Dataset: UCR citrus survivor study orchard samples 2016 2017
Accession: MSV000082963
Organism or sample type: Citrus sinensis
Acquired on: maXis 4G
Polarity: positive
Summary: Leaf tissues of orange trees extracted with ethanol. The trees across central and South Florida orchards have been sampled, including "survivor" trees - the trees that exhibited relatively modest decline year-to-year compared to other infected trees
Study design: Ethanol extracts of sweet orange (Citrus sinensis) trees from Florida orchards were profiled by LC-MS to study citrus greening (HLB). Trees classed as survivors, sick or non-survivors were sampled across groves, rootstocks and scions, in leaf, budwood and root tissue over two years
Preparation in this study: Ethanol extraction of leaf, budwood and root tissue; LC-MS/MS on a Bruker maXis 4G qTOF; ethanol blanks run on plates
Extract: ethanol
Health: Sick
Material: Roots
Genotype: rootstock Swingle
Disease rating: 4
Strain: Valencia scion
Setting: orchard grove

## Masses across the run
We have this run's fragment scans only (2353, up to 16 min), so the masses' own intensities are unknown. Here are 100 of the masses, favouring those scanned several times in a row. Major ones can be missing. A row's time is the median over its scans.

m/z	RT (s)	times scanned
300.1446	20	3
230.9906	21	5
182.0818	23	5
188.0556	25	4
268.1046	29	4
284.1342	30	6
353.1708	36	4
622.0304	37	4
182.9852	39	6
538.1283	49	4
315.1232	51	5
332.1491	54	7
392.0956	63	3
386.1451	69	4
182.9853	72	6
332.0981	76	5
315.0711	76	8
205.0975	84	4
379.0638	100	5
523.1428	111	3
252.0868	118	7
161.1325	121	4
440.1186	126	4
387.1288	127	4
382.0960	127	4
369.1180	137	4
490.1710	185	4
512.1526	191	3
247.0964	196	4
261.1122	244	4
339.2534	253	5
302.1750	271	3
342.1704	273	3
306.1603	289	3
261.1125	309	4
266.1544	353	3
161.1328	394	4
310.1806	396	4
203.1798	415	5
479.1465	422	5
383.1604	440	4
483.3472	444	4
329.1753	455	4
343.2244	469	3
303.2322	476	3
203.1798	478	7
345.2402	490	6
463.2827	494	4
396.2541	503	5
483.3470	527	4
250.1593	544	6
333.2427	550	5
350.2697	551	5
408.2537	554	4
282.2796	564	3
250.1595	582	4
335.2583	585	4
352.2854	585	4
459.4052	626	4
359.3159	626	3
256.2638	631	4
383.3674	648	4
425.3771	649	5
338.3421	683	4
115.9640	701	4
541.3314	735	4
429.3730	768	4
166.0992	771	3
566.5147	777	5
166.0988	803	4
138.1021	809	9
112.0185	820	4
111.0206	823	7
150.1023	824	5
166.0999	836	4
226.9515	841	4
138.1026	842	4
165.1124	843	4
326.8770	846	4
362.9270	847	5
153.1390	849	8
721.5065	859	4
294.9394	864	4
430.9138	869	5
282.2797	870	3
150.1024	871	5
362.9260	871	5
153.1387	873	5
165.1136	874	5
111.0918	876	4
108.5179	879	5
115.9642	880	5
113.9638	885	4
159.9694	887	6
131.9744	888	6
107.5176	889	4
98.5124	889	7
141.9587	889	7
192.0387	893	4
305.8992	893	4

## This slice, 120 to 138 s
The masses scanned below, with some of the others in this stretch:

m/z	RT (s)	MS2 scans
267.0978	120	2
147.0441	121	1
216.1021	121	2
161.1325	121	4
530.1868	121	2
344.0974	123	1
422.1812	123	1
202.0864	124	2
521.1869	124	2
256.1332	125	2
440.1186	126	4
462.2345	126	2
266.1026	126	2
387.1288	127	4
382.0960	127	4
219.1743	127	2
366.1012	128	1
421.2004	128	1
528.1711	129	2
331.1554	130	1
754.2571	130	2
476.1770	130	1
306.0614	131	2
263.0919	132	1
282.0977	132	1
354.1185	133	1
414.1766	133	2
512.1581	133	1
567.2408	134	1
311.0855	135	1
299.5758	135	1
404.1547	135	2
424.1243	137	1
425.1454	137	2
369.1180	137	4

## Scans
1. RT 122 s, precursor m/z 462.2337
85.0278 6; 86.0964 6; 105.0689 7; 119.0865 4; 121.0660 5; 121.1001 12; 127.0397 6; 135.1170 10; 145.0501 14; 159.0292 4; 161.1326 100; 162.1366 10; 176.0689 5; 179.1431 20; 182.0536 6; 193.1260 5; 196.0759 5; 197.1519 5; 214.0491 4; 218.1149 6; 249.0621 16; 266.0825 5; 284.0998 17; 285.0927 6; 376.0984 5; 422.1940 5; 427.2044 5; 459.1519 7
Ion formula probably C21H36NO10+.
Peaks:
- 85.0278 C4H5O2+
- 86.0964 C5H12N+
- 119.0865 C9H11+
- 127.0397 C6H7O3+
- 135.1170 C10H15+
- 145.0501 C6H9O4+
- 159.0292 C6H7O5+
- 161.1326 C12H17+
- 179.1431 C12H19O+
- 196.0759 C13H10NO+

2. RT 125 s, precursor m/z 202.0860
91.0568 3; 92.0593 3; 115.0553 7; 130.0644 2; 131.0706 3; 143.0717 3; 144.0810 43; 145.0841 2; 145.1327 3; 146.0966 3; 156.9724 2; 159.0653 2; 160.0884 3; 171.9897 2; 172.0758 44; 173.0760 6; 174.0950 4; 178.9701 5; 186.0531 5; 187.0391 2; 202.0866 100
Ion formula probably C12H12NO2+. A better scan would help confirm this.
Peaks:
- 115.0553 C9H7+ (loss of C3H5NO2)
- 130.0644 C9H8N+ (loss of C3H4O2)
- 144.0810 C10H10N+ (loss of C2H2O2)
- 146.0966 C10H12N+ (loss of C2O2)
- 172.0758 C11H10NO+ (loss of CH2O)
- 202.0866 precursor

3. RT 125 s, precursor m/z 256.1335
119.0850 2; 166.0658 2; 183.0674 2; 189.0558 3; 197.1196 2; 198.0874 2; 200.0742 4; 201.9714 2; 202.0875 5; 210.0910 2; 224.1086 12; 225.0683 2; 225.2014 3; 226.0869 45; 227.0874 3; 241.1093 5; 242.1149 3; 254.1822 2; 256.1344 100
Ion formula probably C16H18NO2+. A better scan would help confirm this.
Peaks:
- 119.0850 C9H11+
- 166.0658 C12H8N+ (loss of C4H10O2)
- 202.0875 C12H12NO2+ (loss of C4H6)
- 210.0910 C14H12NO+ (loss of C2H6O)
- 226.0869 C14H12NO2+ (loss of C2H6)
- 241.1093 C15H15NO2+•
- 256.1344 precursor

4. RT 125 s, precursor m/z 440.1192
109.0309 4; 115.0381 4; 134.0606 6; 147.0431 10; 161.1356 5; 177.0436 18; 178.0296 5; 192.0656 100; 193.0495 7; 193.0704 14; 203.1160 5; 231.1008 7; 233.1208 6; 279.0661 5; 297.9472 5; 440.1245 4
Ion C19H22NO11+, likely [M+H]+ of C19H21NO11; structure open.
Peaks:
- 134.0606 C8H8NO+
- 192.0656 C10H10NO3+
- 193.0495 C10H9O4+
- 279.0661 C17H11O4+
- 440.1245 precursor

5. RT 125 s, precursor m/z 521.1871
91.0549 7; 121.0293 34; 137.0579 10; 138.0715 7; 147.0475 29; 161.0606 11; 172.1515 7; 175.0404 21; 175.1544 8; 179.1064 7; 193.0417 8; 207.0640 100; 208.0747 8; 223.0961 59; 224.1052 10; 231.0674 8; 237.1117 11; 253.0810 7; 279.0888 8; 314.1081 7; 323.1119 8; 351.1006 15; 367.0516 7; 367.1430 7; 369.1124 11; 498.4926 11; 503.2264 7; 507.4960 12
Composition C22H33O14+; not identified further. A better scan would help confirm this.

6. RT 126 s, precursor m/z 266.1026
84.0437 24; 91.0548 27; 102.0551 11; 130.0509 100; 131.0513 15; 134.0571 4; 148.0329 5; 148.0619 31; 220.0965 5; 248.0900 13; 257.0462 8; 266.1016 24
Ion C13H16NO5+, likely [M+H]+ of C13H15NO5; structure open. A better scan would help confirm this.
Peaks:
- 84.0437 C4H6NO+
- 91.0548 C7H7+
- 102.0551 C4H8NO2+
- 130.0509 C5H8NO3+
- 220.0965 C12H14NO3+ (loss of CH2O2)
- 266.1016 precursor
Chance of each structure for C13H15NO5 [M+H]+:
- N-Phenylacetylglutamic acid, O=C(O)CCC(NC(=O)Cc1ccccc1)C(=O)O 28%
- something else 72%

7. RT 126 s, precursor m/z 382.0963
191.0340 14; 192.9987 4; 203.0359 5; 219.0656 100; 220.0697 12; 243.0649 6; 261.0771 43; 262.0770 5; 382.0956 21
Ion formula probably C17H20NO7S+.
Peaks:
- 191.0340 C10H7O4+
- 219.0656 C12H11O4+
- 243.0649 C14H11O4+
- 382.0956 precursor

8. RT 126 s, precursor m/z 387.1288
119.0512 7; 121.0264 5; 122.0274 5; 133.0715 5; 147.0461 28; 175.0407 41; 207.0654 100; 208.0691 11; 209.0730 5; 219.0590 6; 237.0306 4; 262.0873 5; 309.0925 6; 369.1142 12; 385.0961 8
Ion C17H23O10+, likely [M+H]+ of C17H22O10; structure open. A better scan would help confirm this.
Peaks:
- 207.0654 C11H11O4+

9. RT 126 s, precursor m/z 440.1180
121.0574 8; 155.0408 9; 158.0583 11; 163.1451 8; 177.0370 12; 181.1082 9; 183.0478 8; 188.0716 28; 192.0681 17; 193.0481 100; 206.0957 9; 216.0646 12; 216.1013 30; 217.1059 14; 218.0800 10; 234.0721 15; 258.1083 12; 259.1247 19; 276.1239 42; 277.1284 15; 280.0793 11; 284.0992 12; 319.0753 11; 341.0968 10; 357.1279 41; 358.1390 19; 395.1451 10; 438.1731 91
Ion formula probably C19H22NO11+. A better scan would help confirm this.

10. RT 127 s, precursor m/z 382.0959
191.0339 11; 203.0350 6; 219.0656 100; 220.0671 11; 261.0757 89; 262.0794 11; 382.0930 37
Ion formula probably C17H20NO7S+.
Peaks:
- 191.0339 C10H7O4+
- 203.0350 C11H7O4+
- 219.0656 C12H11O4+
- 261.0757 C14H13O5+
- 382.0930 precursor

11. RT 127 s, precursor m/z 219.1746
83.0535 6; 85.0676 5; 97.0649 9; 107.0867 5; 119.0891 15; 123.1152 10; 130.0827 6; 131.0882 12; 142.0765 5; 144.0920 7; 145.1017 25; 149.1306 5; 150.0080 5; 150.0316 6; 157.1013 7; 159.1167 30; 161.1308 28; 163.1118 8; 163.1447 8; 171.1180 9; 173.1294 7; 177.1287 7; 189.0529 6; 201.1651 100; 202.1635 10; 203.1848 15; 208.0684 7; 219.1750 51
Composition C15H23O+; not identified further.

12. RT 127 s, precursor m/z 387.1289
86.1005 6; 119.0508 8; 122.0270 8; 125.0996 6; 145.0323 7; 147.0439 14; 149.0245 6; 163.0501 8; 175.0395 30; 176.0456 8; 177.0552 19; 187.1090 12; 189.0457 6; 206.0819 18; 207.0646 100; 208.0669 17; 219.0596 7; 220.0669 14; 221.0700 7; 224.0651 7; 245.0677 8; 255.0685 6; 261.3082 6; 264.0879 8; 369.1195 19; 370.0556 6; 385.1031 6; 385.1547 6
Ion C17H23O10+, likely [M+H]+ of C17H22O10; structure open. A better scan would help confirm this.
Peaks:
- 147.0439 C9H7O2+
- 175.0395 C10H7O3+
- 177.0552 C10H9O3+
- 207.0646 C11H11O4+
- 369.1195 C17H21O9+ (loss of H2O)

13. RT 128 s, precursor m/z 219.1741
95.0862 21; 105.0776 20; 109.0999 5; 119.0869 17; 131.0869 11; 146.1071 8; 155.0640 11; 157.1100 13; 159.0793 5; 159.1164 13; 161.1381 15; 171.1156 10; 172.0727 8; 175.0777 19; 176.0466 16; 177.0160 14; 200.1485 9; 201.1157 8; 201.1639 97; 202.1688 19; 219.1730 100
Tentative formulas, best first: C15H23O+, score 0.22. Mass differences fit H2O to 201.1639.

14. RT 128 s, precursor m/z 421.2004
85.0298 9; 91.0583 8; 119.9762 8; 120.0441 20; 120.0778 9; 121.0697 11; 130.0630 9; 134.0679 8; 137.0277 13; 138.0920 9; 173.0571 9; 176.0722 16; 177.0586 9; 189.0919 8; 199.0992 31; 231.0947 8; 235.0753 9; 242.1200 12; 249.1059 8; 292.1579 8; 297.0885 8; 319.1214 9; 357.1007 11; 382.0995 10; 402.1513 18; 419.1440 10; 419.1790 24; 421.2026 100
Mass differences fit C5H7NO3 to 292.1579. Low-mass fragments fit 138.0920 C8H12NO+, 120.0441 C7H6NO+.

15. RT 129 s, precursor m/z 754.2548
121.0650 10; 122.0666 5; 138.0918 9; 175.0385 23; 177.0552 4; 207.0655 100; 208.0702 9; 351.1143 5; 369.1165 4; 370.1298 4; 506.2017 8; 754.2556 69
Low-mass fragments fit 138.0918 C8H12NO+, 121.0650 C8H9O+.

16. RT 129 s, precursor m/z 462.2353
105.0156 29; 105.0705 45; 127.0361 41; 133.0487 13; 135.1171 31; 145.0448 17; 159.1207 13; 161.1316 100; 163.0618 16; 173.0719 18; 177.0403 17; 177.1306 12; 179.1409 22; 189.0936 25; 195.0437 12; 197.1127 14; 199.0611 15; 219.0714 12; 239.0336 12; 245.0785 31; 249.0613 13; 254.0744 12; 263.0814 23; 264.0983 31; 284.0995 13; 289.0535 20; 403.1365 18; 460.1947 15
Ion formula probably C21H36NO10+. A better scan would help confirm this.

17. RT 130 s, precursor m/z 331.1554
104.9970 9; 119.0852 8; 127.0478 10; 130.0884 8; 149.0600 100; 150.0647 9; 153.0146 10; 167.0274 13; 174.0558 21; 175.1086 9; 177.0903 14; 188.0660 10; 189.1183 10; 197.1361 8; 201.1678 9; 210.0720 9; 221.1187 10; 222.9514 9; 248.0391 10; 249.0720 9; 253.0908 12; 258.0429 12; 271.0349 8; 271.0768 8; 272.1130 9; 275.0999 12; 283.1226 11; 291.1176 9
Not annotated.

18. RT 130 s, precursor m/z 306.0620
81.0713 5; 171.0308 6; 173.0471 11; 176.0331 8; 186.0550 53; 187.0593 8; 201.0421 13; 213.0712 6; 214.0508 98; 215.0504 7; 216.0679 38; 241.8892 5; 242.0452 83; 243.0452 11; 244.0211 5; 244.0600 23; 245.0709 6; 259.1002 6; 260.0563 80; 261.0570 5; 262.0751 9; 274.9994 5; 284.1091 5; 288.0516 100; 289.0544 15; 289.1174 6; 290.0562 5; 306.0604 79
Ion C14H12NO7+, likely [M+H]+ of C14H11NO7; structure open.
Peaks:
- 173.0471 C10H7NO2+•
- 186.0550 C11H8NO2+
- 201.0421 C11H7NO3+•
- 214.0508 C12H8NO3+ (loss of C2H4O4)
- 242.0452 C13H8NO4+ (loss of CH2O2 + H2O)
- 244.0600 C13H10NO4+ (loss of CH2O3)
- 260.0563 C13H10NO5+ (loss of CH2O2)
- 306.0604 precursor
Chance of each structure for C14H11NO7 [M+H]+:
- 2-[(8-methoxy-2-oxochromen-3-yl)amino]but-2-enedioic acid, COc1cccc2cc(NC(=CC(=O)O)C(=O)O)c(=O)oc12 8%
- 2-[(6-methoxy-2-oxochromen-3-yl)amino]but-2-enedioic acid, COc1ccc2oc(=O)c(NC(=CC(=O)O)C(=O)O)cc2c1 3%
- something else 89%

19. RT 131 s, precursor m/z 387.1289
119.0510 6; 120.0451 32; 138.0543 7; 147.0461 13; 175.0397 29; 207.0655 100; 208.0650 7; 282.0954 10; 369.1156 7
Ion C17H23O10+, likely [M+H]+ of C17H22O10; structure open. A better scan would help confirm this.
Peaks:
- 175.0397 C10H7O3+
- 207.0655 C11H11O4+

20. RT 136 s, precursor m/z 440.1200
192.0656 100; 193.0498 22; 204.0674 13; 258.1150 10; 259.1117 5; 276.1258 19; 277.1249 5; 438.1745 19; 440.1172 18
Ion formula probably C19H22NO11+. A better scan would help confirm this.
Peaks:
- 192.0656 C10H10NO3+
- 193.0498 C10H9O4+
- 440.1172 precursor

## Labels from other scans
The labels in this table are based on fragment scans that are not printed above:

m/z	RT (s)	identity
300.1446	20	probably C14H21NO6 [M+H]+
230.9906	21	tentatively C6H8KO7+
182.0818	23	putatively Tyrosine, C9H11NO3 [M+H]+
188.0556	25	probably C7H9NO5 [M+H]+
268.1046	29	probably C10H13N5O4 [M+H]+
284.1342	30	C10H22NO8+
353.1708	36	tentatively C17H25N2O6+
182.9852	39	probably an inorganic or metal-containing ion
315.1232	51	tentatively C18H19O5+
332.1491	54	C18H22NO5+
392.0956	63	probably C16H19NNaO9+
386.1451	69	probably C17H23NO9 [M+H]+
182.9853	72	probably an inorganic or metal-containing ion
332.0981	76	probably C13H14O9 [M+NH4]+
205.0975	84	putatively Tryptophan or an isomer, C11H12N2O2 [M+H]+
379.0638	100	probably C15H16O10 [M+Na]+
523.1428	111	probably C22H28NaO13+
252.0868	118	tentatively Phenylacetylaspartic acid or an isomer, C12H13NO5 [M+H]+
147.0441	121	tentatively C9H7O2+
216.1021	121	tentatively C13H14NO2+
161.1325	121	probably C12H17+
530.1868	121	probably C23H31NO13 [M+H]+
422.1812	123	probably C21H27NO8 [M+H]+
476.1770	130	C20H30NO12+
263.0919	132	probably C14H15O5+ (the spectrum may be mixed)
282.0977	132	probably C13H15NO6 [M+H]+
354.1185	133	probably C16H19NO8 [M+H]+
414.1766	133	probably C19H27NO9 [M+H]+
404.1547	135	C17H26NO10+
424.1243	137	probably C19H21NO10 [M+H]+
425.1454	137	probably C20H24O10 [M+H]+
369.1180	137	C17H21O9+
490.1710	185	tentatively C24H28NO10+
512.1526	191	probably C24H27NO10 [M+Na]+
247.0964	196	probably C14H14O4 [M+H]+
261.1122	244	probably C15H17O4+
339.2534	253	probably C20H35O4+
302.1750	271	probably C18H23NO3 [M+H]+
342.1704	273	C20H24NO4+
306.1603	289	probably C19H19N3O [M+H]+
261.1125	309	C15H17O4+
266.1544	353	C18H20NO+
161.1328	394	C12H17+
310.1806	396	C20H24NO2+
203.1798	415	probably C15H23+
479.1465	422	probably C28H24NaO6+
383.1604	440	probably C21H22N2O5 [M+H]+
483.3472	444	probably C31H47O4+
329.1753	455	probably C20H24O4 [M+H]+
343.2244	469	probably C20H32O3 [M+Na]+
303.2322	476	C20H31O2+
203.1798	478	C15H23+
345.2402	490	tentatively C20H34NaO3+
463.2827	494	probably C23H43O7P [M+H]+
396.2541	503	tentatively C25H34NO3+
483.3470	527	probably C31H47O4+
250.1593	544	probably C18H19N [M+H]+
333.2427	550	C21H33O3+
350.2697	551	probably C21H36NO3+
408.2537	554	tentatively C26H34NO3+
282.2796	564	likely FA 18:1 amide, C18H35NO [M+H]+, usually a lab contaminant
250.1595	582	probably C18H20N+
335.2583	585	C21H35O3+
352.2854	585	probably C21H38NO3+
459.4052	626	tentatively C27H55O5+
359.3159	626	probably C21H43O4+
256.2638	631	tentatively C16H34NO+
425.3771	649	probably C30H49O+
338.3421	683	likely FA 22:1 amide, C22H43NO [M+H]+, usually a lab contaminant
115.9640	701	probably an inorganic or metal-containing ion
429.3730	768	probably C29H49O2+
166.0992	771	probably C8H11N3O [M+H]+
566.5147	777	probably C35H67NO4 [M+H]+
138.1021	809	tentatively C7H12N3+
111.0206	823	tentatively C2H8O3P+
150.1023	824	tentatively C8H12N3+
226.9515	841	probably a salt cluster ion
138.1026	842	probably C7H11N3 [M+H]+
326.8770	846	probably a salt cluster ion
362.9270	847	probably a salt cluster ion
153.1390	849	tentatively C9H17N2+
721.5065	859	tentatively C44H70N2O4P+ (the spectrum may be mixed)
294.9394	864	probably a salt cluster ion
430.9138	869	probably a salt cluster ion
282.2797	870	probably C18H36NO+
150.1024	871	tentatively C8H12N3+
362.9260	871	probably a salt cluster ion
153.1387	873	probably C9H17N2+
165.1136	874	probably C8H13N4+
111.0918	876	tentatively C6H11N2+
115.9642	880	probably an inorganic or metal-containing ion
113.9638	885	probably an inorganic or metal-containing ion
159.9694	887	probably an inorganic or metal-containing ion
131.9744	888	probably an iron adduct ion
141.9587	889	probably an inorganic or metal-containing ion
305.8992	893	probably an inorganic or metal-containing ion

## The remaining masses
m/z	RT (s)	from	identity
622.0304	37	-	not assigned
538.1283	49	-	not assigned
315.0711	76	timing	probably [M+H]+ of the molecule that gives 332.0981 (C13H14O9)
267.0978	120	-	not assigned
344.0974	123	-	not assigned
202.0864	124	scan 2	tentatively C12H12NO2+
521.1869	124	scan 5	probably C22H33O14+
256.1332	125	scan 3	tentatively C16H18NO2+
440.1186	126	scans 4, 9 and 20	probably C19H21NO11 [M+H]+
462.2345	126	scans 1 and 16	tentatively C21H36NO10+
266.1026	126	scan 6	probably C13H15NO5 [M+H]+
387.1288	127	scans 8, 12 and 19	probably C17H22O10 [M+H]+
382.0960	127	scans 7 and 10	tentatively C17H20NO7S+
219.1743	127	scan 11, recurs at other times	probably C15H23O+ (perhaps background, or a peak's tail)
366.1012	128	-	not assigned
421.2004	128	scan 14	not assigned
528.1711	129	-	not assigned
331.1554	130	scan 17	not assigned
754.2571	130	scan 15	not assigned
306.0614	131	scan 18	probably C14H11NO7 [M+H]+
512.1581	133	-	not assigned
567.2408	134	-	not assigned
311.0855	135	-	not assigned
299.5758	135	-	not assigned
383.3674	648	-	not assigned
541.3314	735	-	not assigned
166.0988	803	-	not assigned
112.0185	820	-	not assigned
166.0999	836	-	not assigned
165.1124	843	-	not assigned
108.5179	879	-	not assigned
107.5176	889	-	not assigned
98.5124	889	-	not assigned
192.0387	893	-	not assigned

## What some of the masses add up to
- At 76 s, 2 masses probably come from one molecule, C13H14O9: 332.0981 [M+NH4]+ and 315.0711 [M+H]+.